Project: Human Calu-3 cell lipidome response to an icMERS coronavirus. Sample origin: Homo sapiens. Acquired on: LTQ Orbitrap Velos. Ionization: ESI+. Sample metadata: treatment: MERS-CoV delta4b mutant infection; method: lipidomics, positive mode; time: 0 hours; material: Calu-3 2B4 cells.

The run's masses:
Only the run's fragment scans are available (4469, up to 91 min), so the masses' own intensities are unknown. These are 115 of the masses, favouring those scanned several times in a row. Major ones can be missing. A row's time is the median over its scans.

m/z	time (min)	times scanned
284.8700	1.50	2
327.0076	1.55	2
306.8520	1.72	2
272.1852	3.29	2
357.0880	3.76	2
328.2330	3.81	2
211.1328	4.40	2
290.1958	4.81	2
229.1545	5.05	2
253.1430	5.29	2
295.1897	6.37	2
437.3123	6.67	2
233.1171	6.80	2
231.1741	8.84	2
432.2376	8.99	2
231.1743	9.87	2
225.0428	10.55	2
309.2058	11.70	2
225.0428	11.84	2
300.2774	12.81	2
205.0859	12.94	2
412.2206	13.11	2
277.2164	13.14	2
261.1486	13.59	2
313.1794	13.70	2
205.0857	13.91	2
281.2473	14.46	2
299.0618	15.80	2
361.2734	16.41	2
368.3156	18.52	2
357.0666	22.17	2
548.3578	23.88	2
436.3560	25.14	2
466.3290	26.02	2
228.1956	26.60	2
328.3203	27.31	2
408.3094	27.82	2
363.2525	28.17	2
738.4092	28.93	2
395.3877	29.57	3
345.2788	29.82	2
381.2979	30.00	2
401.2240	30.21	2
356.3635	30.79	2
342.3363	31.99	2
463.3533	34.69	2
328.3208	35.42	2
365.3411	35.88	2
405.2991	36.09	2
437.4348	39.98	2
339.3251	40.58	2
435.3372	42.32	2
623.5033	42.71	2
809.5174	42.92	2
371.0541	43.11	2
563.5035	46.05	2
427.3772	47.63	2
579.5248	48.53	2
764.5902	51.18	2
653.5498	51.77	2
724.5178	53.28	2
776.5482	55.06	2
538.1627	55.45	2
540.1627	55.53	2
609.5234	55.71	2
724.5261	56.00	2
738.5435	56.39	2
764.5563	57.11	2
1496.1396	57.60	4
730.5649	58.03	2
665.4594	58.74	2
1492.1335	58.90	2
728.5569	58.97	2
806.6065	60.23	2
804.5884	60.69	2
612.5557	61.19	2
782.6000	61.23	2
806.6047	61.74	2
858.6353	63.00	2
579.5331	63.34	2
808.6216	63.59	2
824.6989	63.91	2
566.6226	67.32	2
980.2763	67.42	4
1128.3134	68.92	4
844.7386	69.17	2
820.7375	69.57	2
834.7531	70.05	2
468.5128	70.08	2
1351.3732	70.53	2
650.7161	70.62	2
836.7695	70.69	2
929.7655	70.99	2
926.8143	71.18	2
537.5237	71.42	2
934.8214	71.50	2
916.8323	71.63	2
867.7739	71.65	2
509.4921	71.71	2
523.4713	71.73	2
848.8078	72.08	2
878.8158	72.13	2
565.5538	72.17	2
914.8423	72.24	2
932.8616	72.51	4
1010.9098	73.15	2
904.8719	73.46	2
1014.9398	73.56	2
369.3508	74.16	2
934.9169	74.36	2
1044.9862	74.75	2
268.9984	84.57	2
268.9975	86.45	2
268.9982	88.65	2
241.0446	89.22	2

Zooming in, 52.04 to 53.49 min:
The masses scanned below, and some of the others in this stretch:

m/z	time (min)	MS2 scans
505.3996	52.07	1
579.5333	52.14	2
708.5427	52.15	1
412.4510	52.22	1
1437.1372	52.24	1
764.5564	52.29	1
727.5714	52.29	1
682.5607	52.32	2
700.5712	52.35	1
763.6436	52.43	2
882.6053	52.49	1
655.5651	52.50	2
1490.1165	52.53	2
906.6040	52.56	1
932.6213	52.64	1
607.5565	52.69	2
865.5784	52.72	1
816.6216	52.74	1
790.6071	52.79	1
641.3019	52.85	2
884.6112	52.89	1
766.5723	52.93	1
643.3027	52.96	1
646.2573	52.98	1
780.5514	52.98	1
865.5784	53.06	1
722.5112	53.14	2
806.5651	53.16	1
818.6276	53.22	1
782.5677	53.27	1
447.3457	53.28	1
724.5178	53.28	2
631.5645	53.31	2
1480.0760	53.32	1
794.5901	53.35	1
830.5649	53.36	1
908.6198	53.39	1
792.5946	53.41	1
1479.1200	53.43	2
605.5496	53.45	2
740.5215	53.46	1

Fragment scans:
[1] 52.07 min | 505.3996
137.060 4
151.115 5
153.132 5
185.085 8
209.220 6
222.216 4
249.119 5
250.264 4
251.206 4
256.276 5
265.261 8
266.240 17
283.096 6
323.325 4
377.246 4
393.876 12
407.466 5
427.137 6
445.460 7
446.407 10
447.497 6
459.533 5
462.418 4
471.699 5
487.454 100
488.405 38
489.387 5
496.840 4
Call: Best ion formula, uncertain: C30H53N2O4+. A better scan would help confirm this. Some main peaks are unassigned, so the spectrum may be mixed.

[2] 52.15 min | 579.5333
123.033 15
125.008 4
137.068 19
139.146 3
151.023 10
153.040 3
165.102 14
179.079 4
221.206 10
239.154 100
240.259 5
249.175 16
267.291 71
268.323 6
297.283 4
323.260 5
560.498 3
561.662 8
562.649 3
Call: The ion is C37H71O4+. A better scan would help confirm this.

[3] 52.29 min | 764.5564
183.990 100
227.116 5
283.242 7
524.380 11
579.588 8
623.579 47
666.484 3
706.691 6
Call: Best ion formula, uncertain: C44H79NO7P+. A better scan would help confirm this.

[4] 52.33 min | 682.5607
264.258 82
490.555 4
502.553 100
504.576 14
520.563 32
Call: Reads as inorganic or metal-containing ion. Estimated probability 0.80.

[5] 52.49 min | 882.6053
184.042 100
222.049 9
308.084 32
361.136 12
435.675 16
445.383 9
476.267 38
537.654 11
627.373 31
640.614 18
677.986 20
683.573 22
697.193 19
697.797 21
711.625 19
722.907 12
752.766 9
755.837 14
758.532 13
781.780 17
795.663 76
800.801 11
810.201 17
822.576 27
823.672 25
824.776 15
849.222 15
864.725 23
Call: Best ion formula, uncertain: C45H89NO13P+. Another ion of the same compound would help confirm this.

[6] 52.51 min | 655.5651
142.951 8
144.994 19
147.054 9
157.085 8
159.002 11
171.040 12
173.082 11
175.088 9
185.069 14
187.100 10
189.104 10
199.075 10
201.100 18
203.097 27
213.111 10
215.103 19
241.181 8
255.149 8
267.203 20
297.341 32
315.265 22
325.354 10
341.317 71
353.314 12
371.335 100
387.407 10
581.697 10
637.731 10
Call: The ion is C43H75O4+. A better scan would help confirm this. Some main peaks are unassigned, so the spectrum may be mixed.

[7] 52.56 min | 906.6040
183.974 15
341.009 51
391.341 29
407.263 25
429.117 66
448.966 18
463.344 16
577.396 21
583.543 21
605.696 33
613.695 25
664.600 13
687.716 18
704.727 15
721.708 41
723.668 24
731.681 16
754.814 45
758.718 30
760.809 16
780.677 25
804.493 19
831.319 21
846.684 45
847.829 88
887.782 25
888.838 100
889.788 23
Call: Best ion formula, uncertain: C47H89NO13P+. A better scan would help confirm this. Some main peaks are unassigned, so the spectrum may be mixed.

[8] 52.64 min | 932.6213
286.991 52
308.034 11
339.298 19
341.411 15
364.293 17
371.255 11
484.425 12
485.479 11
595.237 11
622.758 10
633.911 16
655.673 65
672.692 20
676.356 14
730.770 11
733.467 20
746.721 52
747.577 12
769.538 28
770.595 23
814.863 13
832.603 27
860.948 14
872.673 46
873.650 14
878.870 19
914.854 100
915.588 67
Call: Best ion formula, uncertain: C49H91NO13P+. A better scan would help confirm this.

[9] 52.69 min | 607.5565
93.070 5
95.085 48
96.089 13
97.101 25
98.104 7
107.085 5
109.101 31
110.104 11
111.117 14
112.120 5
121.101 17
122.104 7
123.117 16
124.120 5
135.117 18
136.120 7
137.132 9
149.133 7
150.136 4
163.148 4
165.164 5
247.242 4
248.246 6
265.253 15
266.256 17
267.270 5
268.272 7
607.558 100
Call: Best ion formula, uncertain: C39H73O4+.

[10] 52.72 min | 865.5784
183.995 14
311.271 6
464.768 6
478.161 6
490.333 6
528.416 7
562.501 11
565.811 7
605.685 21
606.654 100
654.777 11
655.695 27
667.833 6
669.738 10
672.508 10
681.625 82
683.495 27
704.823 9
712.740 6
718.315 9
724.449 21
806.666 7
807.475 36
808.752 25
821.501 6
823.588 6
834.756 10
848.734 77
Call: Best ion formula, uncertain: C45H86O13P+. Another ion of the same compound would help confirm this. Some main peaks are unassigned, so the spectrum may be mixed.

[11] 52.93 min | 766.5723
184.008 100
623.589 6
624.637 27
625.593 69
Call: Best ion formula, uncertain: C44H81NO7P+. A better scan would help confirm this.

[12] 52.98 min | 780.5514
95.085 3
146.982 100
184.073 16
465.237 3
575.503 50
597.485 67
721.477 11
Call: Peaks explained: 721.477 C39H71NaO8P+, 146.982 C2H5NaO4P+. Ion C42H80NNaO8P+, likely [M+Na]+ of C42H80NO8P; structure open. Estimated probability 0.83. Likely class: Glycerophospholipids.

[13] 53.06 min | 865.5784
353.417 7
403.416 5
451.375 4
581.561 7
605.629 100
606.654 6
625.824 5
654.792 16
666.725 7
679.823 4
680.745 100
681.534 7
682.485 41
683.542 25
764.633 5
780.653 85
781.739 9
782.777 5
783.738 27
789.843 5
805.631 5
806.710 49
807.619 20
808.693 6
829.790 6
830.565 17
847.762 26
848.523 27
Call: Best ion formula, uncertain: C45H86O13P+. Another ion of the same compound would help confirm this. Some main peaks are unassigned, so the spectrum may be mixed.

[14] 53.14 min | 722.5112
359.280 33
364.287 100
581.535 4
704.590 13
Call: The ion is C41H73NO7P+. A better scan would help confirm this.

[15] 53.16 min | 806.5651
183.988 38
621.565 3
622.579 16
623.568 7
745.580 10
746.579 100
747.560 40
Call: Best ion formula, uncertain: C46H81NO8P+. A better scan would help confirm this.

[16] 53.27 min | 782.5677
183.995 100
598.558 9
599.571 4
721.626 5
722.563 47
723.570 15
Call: Probably PC 36:4, C44H80NO8P, as [M+H]+. Estimated probability 0.78.

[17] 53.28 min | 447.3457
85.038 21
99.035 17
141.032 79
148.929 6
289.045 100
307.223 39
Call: Best ion formula, uncertain: C28H47O4+. A better scan would help confirm this. Some main peaks are unassigned, so the spectrum may be mixed.

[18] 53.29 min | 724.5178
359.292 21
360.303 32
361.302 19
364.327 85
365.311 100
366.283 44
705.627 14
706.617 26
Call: Best ion formula, uncertain: C41H73NO7P+. The selected precursor is its M+2 isotope peak.

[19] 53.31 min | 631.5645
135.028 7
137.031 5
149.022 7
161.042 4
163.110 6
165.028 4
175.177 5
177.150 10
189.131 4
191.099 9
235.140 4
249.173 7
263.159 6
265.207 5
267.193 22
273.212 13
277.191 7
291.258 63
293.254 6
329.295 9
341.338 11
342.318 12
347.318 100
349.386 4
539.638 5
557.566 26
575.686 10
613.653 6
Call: Best ion formula, uncertain: C41H75O4+. A better scan would help confirm this.

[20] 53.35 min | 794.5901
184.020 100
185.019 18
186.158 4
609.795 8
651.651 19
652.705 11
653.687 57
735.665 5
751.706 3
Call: Best ion formula, uncertain: C42H85NO10P+. A better scan would help confirm this.

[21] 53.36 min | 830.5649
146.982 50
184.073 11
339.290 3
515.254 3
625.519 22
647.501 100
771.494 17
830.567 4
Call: Ion C46H82NNaO8P+, likely [M+Na]+ of C46H82NO8P; structure open. Estimated probability 0.78. Likely class: Glycerophospholipids.

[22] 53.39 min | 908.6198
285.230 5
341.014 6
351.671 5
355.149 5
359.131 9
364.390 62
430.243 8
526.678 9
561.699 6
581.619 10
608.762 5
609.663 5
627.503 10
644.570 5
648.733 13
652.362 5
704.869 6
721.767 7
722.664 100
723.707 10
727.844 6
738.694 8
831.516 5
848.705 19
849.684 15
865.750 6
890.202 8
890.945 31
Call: Best ion formula, uncertain: C47H91NO13P+. A better scan would help confirm this. Some main peaks are unassigned, so the spectrum may be mixed.

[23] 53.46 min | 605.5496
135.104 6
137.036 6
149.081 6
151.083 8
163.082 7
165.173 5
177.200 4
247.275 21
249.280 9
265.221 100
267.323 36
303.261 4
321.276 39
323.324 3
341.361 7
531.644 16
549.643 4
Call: The ion is C39H73O4+. A better scan would help confirm this.

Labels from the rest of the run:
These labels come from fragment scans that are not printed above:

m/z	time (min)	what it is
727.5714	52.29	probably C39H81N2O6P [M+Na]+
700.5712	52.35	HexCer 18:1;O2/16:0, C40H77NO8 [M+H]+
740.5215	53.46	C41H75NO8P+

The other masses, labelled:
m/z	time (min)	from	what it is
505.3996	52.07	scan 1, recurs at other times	tentatively C30H53N2O4+ (the spectrum may be mixed) (perhaps background, or a peak's tail)
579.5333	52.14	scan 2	probably C37H71O4+
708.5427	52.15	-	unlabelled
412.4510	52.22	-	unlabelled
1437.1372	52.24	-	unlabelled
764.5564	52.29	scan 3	tentatively C44H79NO7P+
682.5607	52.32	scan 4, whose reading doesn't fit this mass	unlabelled
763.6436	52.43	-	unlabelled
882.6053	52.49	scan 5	tentatively C45H89NO13P+
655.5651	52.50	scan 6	probably C43H75O4+ (the spectrum may be mixed)
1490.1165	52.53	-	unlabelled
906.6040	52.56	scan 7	tentatively C47H89NO13P+ (the spectrum may be mixed)
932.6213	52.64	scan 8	tentatively C49H91NO13P+
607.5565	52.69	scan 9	perhaps an isotope peak of C39H73O4+
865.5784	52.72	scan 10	tentatively C45H86O13P+ (the spectrum may be mixed)
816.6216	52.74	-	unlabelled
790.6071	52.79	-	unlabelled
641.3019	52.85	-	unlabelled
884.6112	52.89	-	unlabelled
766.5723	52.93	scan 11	tentatively C44H81NO7P+
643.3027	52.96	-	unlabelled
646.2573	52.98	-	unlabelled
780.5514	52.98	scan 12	probably C42H80NO8P [M+Na]+
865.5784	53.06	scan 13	tentatively C45H86O13P+ (the spectrum may be mixed)
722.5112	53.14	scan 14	probably C41H73NO7P+
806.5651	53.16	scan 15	tentatively C46H81NO8P+
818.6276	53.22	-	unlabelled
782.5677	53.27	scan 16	likely PC 36:4, C44H80NO8P [M+H]+
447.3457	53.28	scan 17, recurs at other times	tentatively C28H47O4+ (the spectrum may be mixed) (perhaps background, or a peak's tail)
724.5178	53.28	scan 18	perhaps an isotope peak of C41H73NO7P+
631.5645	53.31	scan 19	tentatively C41H75O4+
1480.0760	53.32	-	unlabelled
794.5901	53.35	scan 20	tentatively C42H85NO10P+
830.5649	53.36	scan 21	probably C46H82NO8P [M+Na]+
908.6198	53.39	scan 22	tentatively C47H91NO13P+ (the spectrum may be mixed)
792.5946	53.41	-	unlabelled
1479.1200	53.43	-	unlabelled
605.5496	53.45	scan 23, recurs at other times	probably C39H73O4+ (perhaps background, or a peak's tail)